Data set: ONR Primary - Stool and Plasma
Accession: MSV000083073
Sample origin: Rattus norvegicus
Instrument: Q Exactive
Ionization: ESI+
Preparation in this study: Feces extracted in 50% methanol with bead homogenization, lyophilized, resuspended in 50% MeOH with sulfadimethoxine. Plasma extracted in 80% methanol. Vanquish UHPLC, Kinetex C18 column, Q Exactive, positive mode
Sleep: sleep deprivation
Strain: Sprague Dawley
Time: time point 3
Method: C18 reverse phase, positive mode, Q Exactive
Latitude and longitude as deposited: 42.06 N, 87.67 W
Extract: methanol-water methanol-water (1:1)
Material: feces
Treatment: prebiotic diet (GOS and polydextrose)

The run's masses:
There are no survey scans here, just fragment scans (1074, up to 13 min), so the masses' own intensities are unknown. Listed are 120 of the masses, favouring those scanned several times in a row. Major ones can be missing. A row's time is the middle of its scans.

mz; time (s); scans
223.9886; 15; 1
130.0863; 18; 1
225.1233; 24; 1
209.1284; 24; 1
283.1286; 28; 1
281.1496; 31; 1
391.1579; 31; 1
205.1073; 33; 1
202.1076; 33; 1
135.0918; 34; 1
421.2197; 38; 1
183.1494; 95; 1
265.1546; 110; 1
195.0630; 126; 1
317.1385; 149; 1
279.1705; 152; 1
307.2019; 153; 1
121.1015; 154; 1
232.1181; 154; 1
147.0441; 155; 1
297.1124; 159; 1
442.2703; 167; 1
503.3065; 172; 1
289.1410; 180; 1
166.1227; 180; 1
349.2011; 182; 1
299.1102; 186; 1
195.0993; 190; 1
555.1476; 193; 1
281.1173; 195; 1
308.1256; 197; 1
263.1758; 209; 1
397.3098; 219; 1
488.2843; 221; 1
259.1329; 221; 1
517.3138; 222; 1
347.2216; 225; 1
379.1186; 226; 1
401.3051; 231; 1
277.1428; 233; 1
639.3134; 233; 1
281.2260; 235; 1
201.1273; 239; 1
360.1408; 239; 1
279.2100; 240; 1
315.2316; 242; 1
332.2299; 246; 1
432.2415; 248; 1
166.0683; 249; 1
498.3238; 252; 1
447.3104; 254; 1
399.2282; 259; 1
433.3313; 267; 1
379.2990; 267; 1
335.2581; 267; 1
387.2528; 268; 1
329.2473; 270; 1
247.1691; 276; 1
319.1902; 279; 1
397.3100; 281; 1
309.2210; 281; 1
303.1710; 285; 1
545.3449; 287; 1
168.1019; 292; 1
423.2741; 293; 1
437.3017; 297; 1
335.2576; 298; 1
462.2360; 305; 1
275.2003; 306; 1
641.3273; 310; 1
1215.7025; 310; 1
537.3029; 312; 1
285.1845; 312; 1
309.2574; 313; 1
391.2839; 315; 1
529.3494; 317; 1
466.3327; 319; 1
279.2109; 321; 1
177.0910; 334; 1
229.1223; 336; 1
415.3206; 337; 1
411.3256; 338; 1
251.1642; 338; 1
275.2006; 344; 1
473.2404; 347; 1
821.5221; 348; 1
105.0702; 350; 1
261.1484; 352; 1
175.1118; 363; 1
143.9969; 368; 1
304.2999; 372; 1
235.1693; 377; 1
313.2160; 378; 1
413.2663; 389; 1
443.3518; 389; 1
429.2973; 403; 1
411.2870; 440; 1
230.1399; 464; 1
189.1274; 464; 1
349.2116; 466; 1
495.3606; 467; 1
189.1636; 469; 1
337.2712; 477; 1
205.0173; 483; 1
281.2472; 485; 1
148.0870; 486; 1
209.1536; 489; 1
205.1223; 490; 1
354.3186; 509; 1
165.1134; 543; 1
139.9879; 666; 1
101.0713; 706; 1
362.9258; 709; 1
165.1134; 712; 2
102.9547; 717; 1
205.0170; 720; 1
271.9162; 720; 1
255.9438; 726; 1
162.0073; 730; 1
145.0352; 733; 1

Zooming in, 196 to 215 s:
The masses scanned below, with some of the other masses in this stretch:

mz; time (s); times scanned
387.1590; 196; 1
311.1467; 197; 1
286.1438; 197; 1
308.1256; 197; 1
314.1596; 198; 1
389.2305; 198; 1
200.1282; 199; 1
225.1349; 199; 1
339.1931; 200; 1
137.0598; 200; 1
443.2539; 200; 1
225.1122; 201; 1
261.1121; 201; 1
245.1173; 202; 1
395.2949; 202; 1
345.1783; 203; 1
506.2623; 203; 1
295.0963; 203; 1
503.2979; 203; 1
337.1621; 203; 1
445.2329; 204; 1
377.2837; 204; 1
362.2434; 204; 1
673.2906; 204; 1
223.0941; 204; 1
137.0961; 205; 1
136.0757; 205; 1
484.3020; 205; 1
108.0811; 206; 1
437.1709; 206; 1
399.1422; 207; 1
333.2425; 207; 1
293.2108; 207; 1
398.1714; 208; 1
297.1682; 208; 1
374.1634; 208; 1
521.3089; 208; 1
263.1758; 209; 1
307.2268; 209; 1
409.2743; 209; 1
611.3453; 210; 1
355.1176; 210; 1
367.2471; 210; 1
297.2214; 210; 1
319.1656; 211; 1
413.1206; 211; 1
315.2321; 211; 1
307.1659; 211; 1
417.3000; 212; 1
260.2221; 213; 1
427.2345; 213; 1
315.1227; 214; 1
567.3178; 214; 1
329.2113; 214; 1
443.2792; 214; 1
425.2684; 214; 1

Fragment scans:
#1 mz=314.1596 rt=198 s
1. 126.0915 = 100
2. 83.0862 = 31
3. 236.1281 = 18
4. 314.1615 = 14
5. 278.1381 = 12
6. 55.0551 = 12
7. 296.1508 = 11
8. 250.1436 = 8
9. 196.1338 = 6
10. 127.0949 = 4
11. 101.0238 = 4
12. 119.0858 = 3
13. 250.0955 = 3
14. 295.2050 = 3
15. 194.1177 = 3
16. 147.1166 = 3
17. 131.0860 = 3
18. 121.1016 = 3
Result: The ion is C15H24NO6+. Estimated probability 0.97. Likely class: Carboxylic acids and derivatives.
Peak assignments:
  314.1615 C15H24NO6+ (precursor)
  278.1381 C15H20NO4+ loss of 2 H2O
  250.1436 C14H20NO3+ loss of CH2O2 + H2O
  236.1281 C13H18NO3+ loss of C2H6O3
  196.1338 C11H18NO2+ loss of C4H6O4
  126.0915 C7H12NO+ loss of C8H12O5
  83.0862 C6H11+
  55.0551 C4H7+

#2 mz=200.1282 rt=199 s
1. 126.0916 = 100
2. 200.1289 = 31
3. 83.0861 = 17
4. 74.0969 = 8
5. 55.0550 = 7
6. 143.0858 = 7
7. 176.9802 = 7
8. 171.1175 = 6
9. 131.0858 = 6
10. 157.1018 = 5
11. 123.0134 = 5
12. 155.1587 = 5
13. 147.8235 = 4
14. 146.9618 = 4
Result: Likely formula C10H17NO3 ([M+H]+, ion C10H18NO3+). Estimated probability 0.92.
Peak assignments:
  200.1289 C10H18NO3+ (precursor)
  126.0916 C7H12NO+ loss of C3H6O2
  83.0861 C6H11+ loss of C4H7NO3
  74.0969 C4H12N+ loss of C6H6O3
  55.0550 C4H7+ loss of C6H11NO3

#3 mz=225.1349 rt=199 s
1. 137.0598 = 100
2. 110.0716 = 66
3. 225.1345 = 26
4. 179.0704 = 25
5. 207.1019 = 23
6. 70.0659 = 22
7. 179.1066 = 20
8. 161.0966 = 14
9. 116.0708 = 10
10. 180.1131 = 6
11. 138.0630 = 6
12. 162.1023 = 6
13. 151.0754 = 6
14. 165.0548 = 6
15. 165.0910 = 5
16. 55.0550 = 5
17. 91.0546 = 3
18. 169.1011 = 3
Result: Likely formula C10H16N4O2 ([M+H]+, ion C10H17N4O2+). Estimated probability 0.97. Likely class: Carboxylic acids and derivatives.
Peak assignments:
  225.1345 C10H17N4O2+ (precursor)
  180.1131 C9H14N3O+ loss of CH3NO
  137.0598 C8H9O2+ loss of C2H8N4
  116.0708 C5H10NO2+ loss of C5H7N3
  110.0716 C5H8N3+ loss of C5H9NO2
  70.0659 C4H8N+ loss of C6H9N3O2
  55.0550 C4H7+ loss of C6H10N4O2

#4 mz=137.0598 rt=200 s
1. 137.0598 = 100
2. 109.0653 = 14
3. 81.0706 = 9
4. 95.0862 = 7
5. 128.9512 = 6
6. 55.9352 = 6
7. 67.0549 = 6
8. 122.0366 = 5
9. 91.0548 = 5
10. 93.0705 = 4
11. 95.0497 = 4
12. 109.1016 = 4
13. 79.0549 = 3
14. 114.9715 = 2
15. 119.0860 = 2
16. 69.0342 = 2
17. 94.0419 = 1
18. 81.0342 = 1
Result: The ion is C8H9O2+. Possibly formed in the source. Estimated probability 1.00.
Peak assignments:
  137.0598 C8H9O2+ (precursor)
  122.0366 C7H6O2+•
  109.0653 C7H9O+ loss of CO
  95.0497 C6H7O+ loss of C2H2O
  94.0419 C6H6O+•
  93.0705 C7H9+ loss of CO2
  91.0548 C7H7+ loss of CH2O2
  81.0706 C6H9+ loss of C2O2
  81.0342 C5H5O+ loss of C3H4O
  79.0549 C6H7+ loss of C2H2O2
  69.0342 C4H5O+ loss of C4H4O
  67.0549 C5H7+ loss of C3H2O2

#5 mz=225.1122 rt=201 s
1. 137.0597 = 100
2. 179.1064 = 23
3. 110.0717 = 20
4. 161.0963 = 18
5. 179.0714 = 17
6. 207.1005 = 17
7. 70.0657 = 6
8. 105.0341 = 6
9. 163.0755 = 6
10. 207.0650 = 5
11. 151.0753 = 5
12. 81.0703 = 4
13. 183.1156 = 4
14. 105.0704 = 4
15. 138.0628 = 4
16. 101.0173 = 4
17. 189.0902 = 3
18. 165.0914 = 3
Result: Likely formula C12H16O4 ([M+H]+, ion C12H17O4+). Estimated probability 0.96.
Peak assignments:
  179.1064 C11H15O2+ loss of CH2O2
  179.0714 C10H11O3+ loss of C2H6O
  163.0755 C10H11O2+ loss of C2H6O2
  161.0963 C11H13O+ loss of CH2O2 + H2O
  151.0753 C9H11O2+ loss of C3H6O2
  137.0597 C8H9O2+ loss of C4H8O2
  105.0341 C7H5O+ loss of C5H12O3
  81.0703 C6H9+ loss of C6H8O4

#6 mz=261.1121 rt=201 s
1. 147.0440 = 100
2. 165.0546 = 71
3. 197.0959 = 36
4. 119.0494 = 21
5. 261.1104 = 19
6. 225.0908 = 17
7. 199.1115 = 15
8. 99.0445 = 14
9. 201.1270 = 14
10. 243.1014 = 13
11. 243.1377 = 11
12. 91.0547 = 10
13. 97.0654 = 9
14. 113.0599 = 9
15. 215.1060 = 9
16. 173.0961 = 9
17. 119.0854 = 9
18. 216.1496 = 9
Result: The ion is C15H17O4+. Estimated probability 0.99.
Peak assignments:
  261.1104 C15H17O4+ (precursor)
  243.1014 C15H15O3+ loss of H2O
  225.0908 C15H13O2+ loss of 2 H2O
  199.1115 C14H15O+ loss of CH2O3
  197.0959 C14H13O+ loss of CH2O2 + H2O
  173.0961 C12H13O+ loss of C3H4O3
  165.0546 C9H9O3+ loss of C6H8O
  147.0440 C9H7O2+ loss of C6H10O2
  119.0854 C9H11+ loss of C6H6O4
  119.0494 C8H7O+ loss of C7H10O3
  113.0599 C6H9O2+ loss of C9H8O2
  99.0445 C5H7O2+ loss of C10H10O2
  97.0654 C6H9O+ loss of C9H8O3
  91.0547 C7H7+ loss of C8H10O4

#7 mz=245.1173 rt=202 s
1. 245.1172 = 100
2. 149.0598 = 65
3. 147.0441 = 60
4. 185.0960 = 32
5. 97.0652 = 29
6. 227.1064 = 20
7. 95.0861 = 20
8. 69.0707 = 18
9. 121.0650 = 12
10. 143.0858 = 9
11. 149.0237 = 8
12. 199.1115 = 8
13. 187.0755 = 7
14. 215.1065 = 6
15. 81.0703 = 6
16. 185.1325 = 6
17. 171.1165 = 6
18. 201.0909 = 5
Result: The ion is C15H17O3+. Estimated probability 0.99.
Peak assignments:
  245.1172 C15H17O3+ (precursor)
  227.1064 C15H15O2+ loss of H2O
  215.1065 C14H15O2+ loss of CH2O
  201.0909 C13H13O2+ loss of C2H4O
  199.1115 C14H15O+ loss of CH2O2
  187.0755 C12H11O2+ loss of C3H6O
  185.0960 C13H13O+ loss of C2H4O2
  171.1165 C13H15+ loss of C2H2O3
  149.0598 C9H9O2+ loss of C6H8O
  149.0237 C8H5O3+ loss of C7H12
  147.0441 C9H7O2+ loss of C6H10O
  143.0858 C11H11+ loss of C4H6O3
  121.0650 C8H9O+ loss of C7H8O2
  97.0652 C6H9O+ loss of C9H8O2
  95.0861 C7H11+ loss of C8H6O3
  81.0703 C6H9+ loss of C9H8O3
  69.0707 C5H9+ loss of C10H8O3

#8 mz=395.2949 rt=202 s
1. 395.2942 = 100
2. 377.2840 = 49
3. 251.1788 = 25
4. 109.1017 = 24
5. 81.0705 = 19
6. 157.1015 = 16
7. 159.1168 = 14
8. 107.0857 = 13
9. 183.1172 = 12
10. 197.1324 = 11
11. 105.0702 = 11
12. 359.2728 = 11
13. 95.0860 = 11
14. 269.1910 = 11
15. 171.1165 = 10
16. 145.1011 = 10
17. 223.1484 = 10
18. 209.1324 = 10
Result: The ion is C27H39O2+. Estimated probability 0.99. Likely class: Steroids and steroid derivatives.
Peak assignments:
  395.2942 C27H39O2+ (precursor)
  377.2840 C27H37O+ loss of H2O
  359.2728 C27H35+ loss of 2 H2O
  269.1910 C19H25O+ loss of C8H14O
  251.1788 C19H23+ loss of C8H16O2
  223.1484 C17H19+ loss of C10H20O2
  209.1324 C16H17+ loss of C11H22O2
  197.1324 C15H17+ loss of C12H22O2
  183.1172 C14H15+
  171.1165 C13H15+
  159.1168 C12H15+
  157.1015 C12H13+
  145.1011 C11H13+
  109.1017 C8H13+
  107.0857 C8H11+
  105.0702 C8H9+
  95.0860 C7H11+
  81.0705 C6H9+

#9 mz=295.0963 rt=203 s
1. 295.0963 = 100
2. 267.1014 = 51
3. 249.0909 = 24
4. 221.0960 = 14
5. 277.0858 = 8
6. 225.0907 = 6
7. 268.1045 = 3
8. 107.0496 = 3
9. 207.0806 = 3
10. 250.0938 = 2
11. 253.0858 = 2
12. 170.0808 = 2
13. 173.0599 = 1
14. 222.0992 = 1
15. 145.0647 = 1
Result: The ion is C18H15O4+. Estimated probability 1.00.
Peak assignments:
  295.0963 C18H15O4+ (precursor)
  277.0858 C18H13O3+ loss of H2O
  267.1014 C17H15O3+ loss of CO
  249.0909 C17H13O2+ loss of CH2O2
  225.0907 C15H13O2+ loss of C3H2O2
  221.0960 C16H13O+ loss of C2H2O3
  207.0806 C15H11O+ loss of C3H4O3
  107.0496 C7H7O+ loss of C11H8O3

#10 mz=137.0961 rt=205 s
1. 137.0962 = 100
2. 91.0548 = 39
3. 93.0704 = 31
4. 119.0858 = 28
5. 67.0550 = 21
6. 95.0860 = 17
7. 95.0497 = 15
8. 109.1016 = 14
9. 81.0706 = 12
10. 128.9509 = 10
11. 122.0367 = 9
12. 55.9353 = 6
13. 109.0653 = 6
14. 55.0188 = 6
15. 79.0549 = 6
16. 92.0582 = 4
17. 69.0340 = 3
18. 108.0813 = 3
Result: The ion is C9H13O+. Estimated probability 1.00.
Peak assignments:
  137.0962 C9H13O+ (precursor)
  119.0858 C9H11+ loss of H2O
  109.1016 C8H13+ loss of CO
  109.0653 C7H9O+ loss of C2H4
  95.0860 C7H11+ loss of C2H2O
  95.0497 C6H7O+ loss of C3H6
  93.0704 C7H9+ loss of C2H4O
  91.0548 C7H7+ loss of C2H6O
  81.0706 C6H9+ loss of C3H4O
  79.0549 C6H7+ loss of C3H6O
  69.0340 C4H5O+ loss of C5H8
  67.0550 C5H7+ loss of C4H6O
  55.0188 C3H3O+ loss of C6H10

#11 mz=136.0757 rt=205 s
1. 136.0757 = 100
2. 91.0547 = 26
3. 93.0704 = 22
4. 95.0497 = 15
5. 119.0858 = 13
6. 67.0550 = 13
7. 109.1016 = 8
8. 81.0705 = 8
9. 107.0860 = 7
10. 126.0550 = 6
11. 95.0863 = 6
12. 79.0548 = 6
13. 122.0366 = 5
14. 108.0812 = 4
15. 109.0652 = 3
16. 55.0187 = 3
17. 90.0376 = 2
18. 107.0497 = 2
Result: The ion is C8H10NO+. Estimated probability 1.00.
Peak assignments:
  136.0757 C8H10NO+ (precursor)
  109.0652 C7H9O+ loss of HCN
  108.0812 C7H10N+ loss of CO
  107.0497 C7H7O+ loss of CH3N
  95.0497 C6H7O+ loss of C2H3N
  93.0704 C7H9+ loss of HNCO
  91.0547 C7H7+ loss of CH3NO
  81.0705 C6H9+ loss of C2HNO
  79.0548 C6H7+ loss of C2H3NO
  67.0550 C5H7+ loss of C3H3NO
  55.0187 C3H3O+ loss of C5H7N

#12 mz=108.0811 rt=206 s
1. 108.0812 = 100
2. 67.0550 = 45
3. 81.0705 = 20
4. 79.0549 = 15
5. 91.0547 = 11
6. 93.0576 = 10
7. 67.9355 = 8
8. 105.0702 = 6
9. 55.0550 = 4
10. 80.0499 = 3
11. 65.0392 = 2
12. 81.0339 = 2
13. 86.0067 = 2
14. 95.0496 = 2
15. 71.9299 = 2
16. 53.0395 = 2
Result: The ion is C7H10N+. Estimated probability 1.00.
Peak assignments:
  108.0812 C7H10N+ (precursor)
  93.0576 C6H7N+•
  91.0547 C7H7+ loss of NH3
  81.0705 C6H9+ loss of HCN
  80.0499 C5H6N+ loss of C2H4
  79.0549 C6H7+ loss of CH3N
  67.0550 C5H7+ loss of C2H3N
  65.0392 C5H5+ loss of C2H5N
  55.0550 C4H7+ loss of C3H3N

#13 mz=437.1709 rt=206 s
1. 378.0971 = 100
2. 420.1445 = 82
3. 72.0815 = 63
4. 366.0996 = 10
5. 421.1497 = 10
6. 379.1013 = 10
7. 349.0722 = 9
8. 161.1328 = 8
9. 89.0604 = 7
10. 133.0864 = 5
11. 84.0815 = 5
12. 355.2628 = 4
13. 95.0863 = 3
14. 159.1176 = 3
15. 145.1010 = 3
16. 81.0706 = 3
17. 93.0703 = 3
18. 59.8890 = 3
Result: Best ion formula, uncertain: C24H25N2O6+. Estimated probability 0.82.
Peak assignments:
  420.1445 C24H22NO6+ loss of NH3
  378.0971 C21H16NO6+ loss of C3H9N
  349.0722 C20H13O6+ loss of C4H12N2
  161.1328 C12H17+
  84.0815 C5H10N+
  72.0815 C4H10N+

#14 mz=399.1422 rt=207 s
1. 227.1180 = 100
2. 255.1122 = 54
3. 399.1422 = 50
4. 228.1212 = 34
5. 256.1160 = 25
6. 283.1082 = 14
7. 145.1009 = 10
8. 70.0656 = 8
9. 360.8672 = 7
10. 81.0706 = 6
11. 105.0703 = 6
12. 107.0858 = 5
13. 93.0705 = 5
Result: Low-mass fragments fit 145.1009 C11H13+, 107.0858 C8H11+, 105.0703 C8H9+, 93.0705 C7H9+, 70.0656 C4H8N+.

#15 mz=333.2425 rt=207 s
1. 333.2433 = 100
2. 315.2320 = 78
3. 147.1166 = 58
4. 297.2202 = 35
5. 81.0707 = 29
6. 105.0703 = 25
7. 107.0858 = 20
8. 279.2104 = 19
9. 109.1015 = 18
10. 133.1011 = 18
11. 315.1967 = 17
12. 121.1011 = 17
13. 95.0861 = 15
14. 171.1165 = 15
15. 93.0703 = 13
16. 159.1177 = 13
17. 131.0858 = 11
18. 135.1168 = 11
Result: Likely formula C21H32O3 ([M+H]+, ion C21H33O3+). Estimated probability 0.87. Likely class: Steroids and steroid derivatives.
Peak assignments:
  333.2433 C21H33O3+ (precursor)
  315.2320 C21H31O2+ loss of H2O
  279.2104 C21H27+ loss of 3 H2O
  171.1165 C13H15+ loss of C8H18O3
  159.1177 C12H15+ loss of C9H18O3
  147.1166 C11H15+ loss of C10H18O3
  135.1168 C10H15+ loss of C11H18O3
  133.1011 C10H13+
  131.0858 C10H11+
  121.1011 C9H13+
  109.1015 C8H13+
  107.0858 C8H11+
  105.0703 C8H9+
  95.0861 C7H11+
  93.0703 C7H9+
  81.0707 C6H9+

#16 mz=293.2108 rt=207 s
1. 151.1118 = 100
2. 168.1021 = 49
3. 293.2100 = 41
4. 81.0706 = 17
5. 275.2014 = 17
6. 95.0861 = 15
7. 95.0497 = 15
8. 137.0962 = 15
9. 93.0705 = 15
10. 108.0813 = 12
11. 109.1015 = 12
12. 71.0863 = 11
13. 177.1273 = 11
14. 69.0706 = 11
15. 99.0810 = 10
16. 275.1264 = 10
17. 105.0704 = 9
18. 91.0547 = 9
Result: The ion is C18H29O3+. Estimated probability 1.00.
Peak assignments:
  293.2100 C18H29O3+ (precursor)
  275.2014 C18H27O2+ loss of H2O
  177.1273 C12H17O+ loss of C6H12O2
  151.1118 C10H15O+ loss of C8H14O2
  137.0962 C9H13O+ loss of C9H16O2
  109.1015 C8H13+ loss of C10H16O3
  105.0704 C8H9+ loss of C10H20O3
  99.0810 C6H11O+ loss of C12H18O2
  95.0861 C7H11+ loss of C11H18O3
  95.0497 C6H7O+ loss of C12H22O2
  93.0705 C7H9+
  91.0547 C7H7+
  81.0706 C6H9+
  71.0863 C5H11+
  69.0706 C5H9+

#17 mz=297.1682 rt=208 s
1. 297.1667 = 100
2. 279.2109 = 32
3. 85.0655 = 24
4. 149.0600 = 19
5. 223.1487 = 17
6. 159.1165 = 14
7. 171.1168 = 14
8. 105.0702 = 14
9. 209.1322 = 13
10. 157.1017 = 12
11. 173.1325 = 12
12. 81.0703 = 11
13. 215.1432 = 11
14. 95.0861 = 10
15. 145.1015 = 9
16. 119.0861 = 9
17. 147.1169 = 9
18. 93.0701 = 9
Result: Low-mass fragments fit 173.1325 C13H17+, 171.1168 C13H15+, 159.1165 C12H15+, 157.1017 C12H13+, 147.1169 C11H15+, 145.1015 C11H13+, 119.0861 C9H11+, 105.0702 C8H9+, 95.0861 C7H11+, 93.0701 C7H9+, 81.0703 C6H9+.

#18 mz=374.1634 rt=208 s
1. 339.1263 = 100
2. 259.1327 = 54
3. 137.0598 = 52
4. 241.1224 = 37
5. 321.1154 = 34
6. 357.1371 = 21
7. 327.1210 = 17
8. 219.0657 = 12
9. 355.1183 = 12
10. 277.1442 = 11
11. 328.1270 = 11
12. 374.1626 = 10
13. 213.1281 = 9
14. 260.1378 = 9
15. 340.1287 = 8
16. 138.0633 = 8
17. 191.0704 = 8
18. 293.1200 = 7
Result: Likely formula C17H24O6S ([M+NH4]+, ion C17H28NO6S+). Estimated probability 0.94.
Peak assignments:
  374.1626 C17H28NO6S+ (precursor)
  357.1371 C17H25O6S+ loss of NH3
  339.1263 C17H23O5S+ loss of H2O + NH3
  321.1154 C17H21O4S+ loss of 2 H2O + NH3
  277.1442 C16H21O4+
  259.1327 C16H19O3+
  241.1224 C16H17O2+
  213.1281 C15H17O+
  191.0704 C11H11O3+
  137.0598 C8H9O2+

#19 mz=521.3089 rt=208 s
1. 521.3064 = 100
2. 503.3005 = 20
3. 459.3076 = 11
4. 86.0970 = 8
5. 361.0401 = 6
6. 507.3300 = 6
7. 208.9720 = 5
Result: Precursor loses H2O to 503.3005. Low-mass fragments fit 86.0970 C5H12N+. Possible markers: 86.0970 (leucine or isoleucine immonium).

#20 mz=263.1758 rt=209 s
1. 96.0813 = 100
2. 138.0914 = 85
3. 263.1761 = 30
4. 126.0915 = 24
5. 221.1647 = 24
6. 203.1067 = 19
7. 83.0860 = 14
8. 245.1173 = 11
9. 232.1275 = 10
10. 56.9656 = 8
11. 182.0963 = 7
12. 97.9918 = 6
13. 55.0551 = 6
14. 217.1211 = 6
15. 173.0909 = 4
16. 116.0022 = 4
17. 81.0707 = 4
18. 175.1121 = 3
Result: Best ion formula, uncertain: C15H23N2O2+. Estimated probability 0.58.
Peak assignments:
  263.1761 C15H23N2O2+ (precursor)
  221.1647 C13H21N2O+ loss of C2H2O
  203.1067 C13H15O2+ loss of C2H8N2
  182.0963 C13H12N+
  138.0914 C8H12NO+ loss of C7H11NO
  126.0915 C7H12NO+ loss of C8H11NO
  96.0813 C6H10N+ loss of C9H13NO2
  83.0860 C6H11+ loss of C9H12N2O2
  55.0551 C4H7+

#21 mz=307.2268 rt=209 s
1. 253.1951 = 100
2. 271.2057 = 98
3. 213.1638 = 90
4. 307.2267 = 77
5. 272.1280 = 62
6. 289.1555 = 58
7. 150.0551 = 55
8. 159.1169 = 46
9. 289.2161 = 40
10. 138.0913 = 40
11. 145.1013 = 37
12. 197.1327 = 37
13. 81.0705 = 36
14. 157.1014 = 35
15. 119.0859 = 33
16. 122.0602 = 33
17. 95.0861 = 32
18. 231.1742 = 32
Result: Likely formula C19H30O3 ([M+H]+, ion C19H31O3+). Estimated probability 0.82. Likely class: Steroids and steroid derivatives.
Peak assignments:
  307.2267 C19H31O3+ (precursor)
  289.2161 C19H29O2+ loss of H2O
  271.2057 C19H27O+ loss of 2 H2O
  253.1951 C19H25+ loss of 3 H2O
  231.1742 C16H23O+ loss of C3H8O2
  213.1638 C16H21+
  159.1169 C12H15+ loss of C7H16O3
  157.1014 C12H13+
  145.1013 C11H13+ loss of C8H18O3
  119.0859 C9H11+ loss of C10H20O3
  95.0861 C7H11+
  81.0705 C6H9+

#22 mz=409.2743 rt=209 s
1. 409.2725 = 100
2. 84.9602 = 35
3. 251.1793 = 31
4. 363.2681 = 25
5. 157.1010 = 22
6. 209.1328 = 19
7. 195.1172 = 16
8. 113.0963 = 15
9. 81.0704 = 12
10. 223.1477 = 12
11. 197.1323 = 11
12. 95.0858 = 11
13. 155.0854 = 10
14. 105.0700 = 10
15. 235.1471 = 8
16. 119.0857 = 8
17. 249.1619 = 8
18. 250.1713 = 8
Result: The ion is C27H37O3+. Estimated probability 0.98.
Peak assignments:
  409.2725 C27H37O3+ (precursor)
  363.2681 C26H35O+ loss of CH2O2
  251.1793 C19H23+ loss of C8H14O3
  250.1713 C19H22+•
  223.1477 C17H19+ loss of C10H18O3
  209.1328 C16H17+
  197.1323 C15H17+
  195.1172 C15H15+
  157.1010 C12H13+
  155.0854 C12H11+
  119.0857 C9H11+
  113.0963 C7H13O+
  105.0700 C8H9+
  95.0858 C7H11+
  81.0704 C6H9+

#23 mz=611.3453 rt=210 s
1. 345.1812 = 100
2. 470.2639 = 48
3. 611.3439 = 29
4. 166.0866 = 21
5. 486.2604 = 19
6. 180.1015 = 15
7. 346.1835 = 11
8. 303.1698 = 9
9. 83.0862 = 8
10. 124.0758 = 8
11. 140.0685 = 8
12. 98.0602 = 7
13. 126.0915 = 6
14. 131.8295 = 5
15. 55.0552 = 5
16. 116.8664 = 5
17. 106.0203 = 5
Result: Likely formula C33H46N4O7 ([M+H]+, ion C33H47N4O7+). Estimated probability 0.87. Likely class: Tetrapyrroles and derivatives.
Peak assignments:
  611.3439 C33H47N4O7+ (precursor)
  486.2604 C26H36N3O6+ loss of C7H11NO
  345.1812 C19H25N2O4+
  303.1698 C17H23N2O3+
  180.1015 C10H14NO2+
  166.0866 C9H12NO2+
  126.0915 C7H12NO+
  124.0758 C7H10NO+
  98.0602 C5H8NO+
  83.0862 C6H11+
  55.0552 C4H7+
Structure candidates for C33H46N4O7 [M+H]+, most likely first:
  CCC1C(C=C2NC(Cc3[nH]c(CC4NC(=O)C(C(C)O)=C4C)c(C)c3CCC(=O)O)=C(CCC(=O)O)C2C)NC(=O)C1C, p=0.09
  CCC1C(CC2=NC(Cc3[nH]c(CC4NC(=O)C(CCO)=C4C)c(C)c3CCC(=O)O)C(CCC(=O)O)=C2C)NC(=O)C1C (in silico), p=0.07
  CCC1=C(C)C(Cc2[nH]c(Cc3[nH]c(CC4NC(=O)C(C)C4CCO)c(C)c3CCC(=O)O)c(CCC(=O)O)c2C)NC1=O (in silico), p=0.04
  something else, p=0.80

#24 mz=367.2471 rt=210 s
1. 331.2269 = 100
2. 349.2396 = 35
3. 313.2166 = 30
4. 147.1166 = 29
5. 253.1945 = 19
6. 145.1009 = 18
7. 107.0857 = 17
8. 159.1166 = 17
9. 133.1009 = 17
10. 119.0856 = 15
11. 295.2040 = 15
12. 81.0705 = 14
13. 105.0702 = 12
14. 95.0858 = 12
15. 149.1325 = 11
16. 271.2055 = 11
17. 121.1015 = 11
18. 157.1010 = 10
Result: Likely formula C21H34O5 ([M+H]+, ion C21H35O5+). Estimated probability 0.96. Likely class: Steroids and steroid derivatives.
Peak assignments:
  331.2269 C21H31O3+ loss of 2 H2O
  313.2166 C21H29O2+ loss of 3 H2O
  271.2055 C19H27O+
  253.1945 C19H25+
  159.1166 C12H15+
  157.1010 C12H13+
  149.1325 C11H17+
  147.1166 C11H15+
  145.1009 C11H13+
  133.1009 C10H13+
  121.1015 C9H13+
  119.0856 C9H11+
  107.0857 C8H11+
  105.0702 C8H9+
  95.0858 C7H11+
  81.0705 C6H9+
Structure candidates for C21H34O5 [M+H]+, most likely first:
  Cortolone, CC12CCC(O)CC1CCC1C2C(=O)CC2(C)C1CCC2(O)C(O)CO, p=0.19
  CC12CC(=O)C3C(CCC4C(O)C(O)CCC43C)C1CCC2C(O)CO (in silico), p=0.03
  something else, p=0.78

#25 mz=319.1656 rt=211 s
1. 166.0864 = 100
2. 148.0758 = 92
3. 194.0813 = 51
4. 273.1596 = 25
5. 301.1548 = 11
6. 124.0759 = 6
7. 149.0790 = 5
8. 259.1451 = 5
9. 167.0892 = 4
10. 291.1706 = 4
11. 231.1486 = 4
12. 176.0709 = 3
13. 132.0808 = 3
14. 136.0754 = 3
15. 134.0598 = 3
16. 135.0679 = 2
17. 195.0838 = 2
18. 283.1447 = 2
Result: Likely formula C17H22N2O4 ([M+H]+, ion C17H23N2O4+). Estimated probability 0.96.
Peak assignments:
  301.1548 C17H21N2O3+ loss of H2O
  291.1706 C16H23N2O3+ loss of CO
  273.1596 C16H21N2O2+ loss of CH2O2
  259.1451 C15H19N2O2+ loss of C2H4O2
  194.0813 C10H12NO3+ loss of C7H11NO
  166.0864 C9H12NO2+ loss of C8H11NO2
  148.0758 C9H10NO+ loss of C8H13NO3
  124.0759 C7H10NO+ loss of C10H13NO3

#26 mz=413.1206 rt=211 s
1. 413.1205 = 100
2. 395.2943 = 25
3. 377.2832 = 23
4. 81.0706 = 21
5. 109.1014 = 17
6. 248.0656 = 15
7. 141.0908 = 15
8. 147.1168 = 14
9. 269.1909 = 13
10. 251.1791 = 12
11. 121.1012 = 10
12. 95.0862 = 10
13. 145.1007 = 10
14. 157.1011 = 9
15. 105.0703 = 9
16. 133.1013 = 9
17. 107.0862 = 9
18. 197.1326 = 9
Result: Best ion formula, uncertain: C20H22NaO8+. Estimated probability 0.77.
Peak assignments:
  413.1205 C20H22NaO8+ (precursor)
  248.0656 C11H13NaO5+•
  197.1326 C15H17+
  157.1011 C12H13+
  147.1168 C11H15+
  145.1007 C11H13+
  141.0908 C8H13O2+
  133.1013 C10H13+
  121.1012 C9H13+
  109.1014 C8H13+
  107.0862 C8H11+
  105.0703 C8H9+
  95.0862 C7H11+
  81.0706 C6H9+

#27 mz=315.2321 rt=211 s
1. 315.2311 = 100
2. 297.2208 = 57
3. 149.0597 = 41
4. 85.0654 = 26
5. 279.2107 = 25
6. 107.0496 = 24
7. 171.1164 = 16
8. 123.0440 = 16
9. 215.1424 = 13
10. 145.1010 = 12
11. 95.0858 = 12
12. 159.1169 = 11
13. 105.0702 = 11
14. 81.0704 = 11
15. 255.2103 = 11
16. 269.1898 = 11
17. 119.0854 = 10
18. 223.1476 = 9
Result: Elutes with scan 15, and the two masses fit one molecule, C21H32O3, as [M+H]+ there and [M+H-H2O]+ here. So this ion is probably C21H31O2+.
Peak assignments:
  315.2311 C21H31O2+ (precursor)
  297.2208 C21H29O+ loss of H2O
  279.2107 C21H27+ loss of 2 H2O
  269.1898 C19H25O+ loss of C2H6O
  255.2103 C19H27+ loss of C2H4O2
  215.1424 C15H19O+ loss of C6H12O
  171.1164 C13H15+ loss of C8H16O2
  159.1169 C12H15+ loss of C9H16O2
  149.0597 C9H9O2+ loss of C12H22
  145.1010 C11H13+ loss of C10H18O2
  123.0440 C7H7O2+ loss of C14H24
  119.0854 C9H11+ loss of C12H20O2
  107.0496 C7H7O+
  105.0702 C8H9+
  95.0858 C7H11+
  85.0654 C5H9O+
  81.0704 C6H9+
Structure candidates for C21H30O2 [M+H]+, most likely first:
  7-Dehydropregnenolone, CC(=O)C1CCC2C3=CC=C4CC(O)CCC4(C)C3CCC12C, p=0.27
  something else, p=0.73

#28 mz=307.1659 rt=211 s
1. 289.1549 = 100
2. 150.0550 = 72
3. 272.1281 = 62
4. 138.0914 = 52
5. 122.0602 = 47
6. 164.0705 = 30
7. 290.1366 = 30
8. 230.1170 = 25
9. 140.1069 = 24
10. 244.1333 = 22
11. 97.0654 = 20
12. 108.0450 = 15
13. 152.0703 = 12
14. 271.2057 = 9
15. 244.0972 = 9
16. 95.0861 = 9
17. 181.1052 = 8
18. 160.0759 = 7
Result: The ion is C16H23N2O4+. Estimated probability 0.98.
Peak assignments:
  289.1549 C16H21N2O3+ loss of H2O
  272.1281 C16H18NO3+ loss of H2O + NH3
  244.1333 C15H18NO2+ loss of CH5NO2
  244.0972 C14H14NO3+
  230.1170 C14H16NO2+ loss of C2H7NO2
  164.0705 C9H10NO2+ loss of C7H13NO2
  160.0759 C10H10NO+ loss of C6H13NO3
  152.0703 C8H10NO2+ loss of C8H13NO2
  150.0550 C8H8NO2+ loss of C8H15NO2
  140.1069 C8H14NO+ loss of C8H9NO3
  138.0914 C8H12NO+ loss of C8H11NO3
  122.0602 C7H8NO+ loss of C9H15NO3
  108.0450 C6H6NO+ loss of C10H17NO3
  97.0654 C6H9O+
  95.0861 C7H11+

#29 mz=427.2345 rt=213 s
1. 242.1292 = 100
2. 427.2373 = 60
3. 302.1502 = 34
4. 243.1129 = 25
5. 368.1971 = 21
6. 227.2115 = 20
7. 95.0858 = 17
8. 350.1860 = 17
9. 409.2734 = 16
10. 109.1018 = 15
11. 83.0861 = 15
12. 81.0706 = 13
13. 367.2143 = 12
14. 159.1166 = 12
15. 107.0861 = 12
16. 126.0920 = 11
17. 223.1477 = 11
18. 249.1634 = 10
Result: Candidate ion formulas, none certain: C23H31N4O4+ 0.10. Precursor loses C2H4O2 to 367.2143. Low-mass fragments fit 159.1166 C12H15+, 126.0920 C7H12NO+, 109.1018 C8H13+, 107.0861 C8H11+, 95.0858 C7H11+, 83.0861 C6H11+.

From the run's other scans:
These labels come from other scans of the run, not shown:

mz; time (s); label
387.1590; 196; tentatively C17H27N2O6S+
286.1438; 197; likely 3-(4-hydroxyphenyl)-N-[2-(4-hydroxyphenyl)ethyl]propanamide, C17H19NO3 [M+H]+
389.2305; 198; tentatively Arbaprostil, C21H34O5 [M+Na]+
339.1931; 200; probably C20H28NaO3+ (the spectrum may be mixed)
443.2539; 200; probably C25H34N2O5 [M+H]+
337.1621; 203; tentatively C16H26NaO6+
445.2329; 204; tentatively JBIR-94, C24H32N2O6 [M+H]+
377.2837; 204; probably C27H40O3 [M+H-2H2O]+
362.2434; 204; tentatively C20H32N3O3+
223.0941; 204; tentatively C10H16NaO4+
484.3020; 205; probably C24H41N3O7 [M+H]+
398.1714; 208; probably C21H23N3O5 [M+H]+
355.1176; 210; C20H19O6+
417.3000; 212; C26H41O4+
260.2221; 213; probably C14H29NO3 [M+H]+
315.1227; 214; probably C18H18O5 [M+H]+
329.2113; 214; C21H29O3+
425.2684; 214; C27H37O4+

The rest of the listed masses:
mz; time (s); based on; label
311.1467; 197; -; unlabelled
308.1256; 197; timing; probably [M+Na]+ of the molecule that gives 286.1438 (C17H19NO3)
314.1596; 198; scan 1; C15H24NO6+
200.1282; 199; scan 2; probably C10H17NO3 [M+H]+
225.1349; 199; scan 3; probably C10H16N4O2 [M+H]+
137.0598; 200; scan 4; C8H9O2+
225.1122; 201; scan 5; probably C12H16O4 [M+H]+
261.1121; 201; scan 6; C15H17O4+
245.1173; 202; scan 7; C15H17O3+
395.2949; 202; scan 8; C27H39O2+
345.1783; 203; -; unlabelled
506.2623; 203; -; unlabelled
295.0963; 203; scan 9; C18H15O4+
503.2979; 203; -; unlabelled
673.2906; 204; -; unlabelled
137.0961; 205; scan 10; C9H13O+
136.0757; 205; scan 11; C8H10NO+
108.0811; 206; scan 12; C7H10N+
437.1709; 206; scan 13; tentatively C24H25N2O6+
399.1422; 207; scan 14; unlabelled
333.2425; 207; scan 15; probably C21H32O3 [M+H]+
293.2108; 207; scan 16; C18H29O3+
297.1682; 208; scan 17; unlabelled
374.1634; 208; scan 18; probably C17H24O6S [M+NH4]+
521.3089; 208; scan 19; unlabelled
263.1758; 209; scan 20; tentatively C15H23N2O2+
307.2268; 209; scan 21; probably C19H30O3 [M+H]+
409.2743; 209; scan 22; C27H37O3+
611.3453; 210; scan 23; probably C33H46N4O7 [M+H]+
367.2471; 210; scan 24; probably C21H34O5 [M+H]+
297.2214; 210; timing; probably [M+H-2H2O]+ of the molecule that gives 333.2425 (C21H32O3)
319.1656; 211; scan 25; probably C17H22N2O4 [M+H]+
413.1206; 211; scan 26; tentatively C20H22NaO8+
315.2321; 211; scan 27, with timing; probably [M+H-H2O]+ of the molecule that gives 333.2425 (C21H32O3)
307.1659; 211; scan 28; C16H23N2O4+
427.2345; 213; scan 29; unlabelled
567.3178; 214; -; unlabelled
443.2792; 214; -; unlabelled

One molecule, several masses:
- At 197 s, 2 masses probably come from one molecule, likely 3-(4-hydroxyphenyl)-N-[2-(4-hydroxyphenyl)ethyl]propanamide (C17H19NO3): 286.1438 [M+H]+ and 308.1256 [M+Na]+.
- At 207 s, 3 masses probably come from one molecule, C21H32O3: 333.2425 [M+H]+, 315.2321 [M+H-H2O]+ and 297.2214 [M+H-2H2O]+.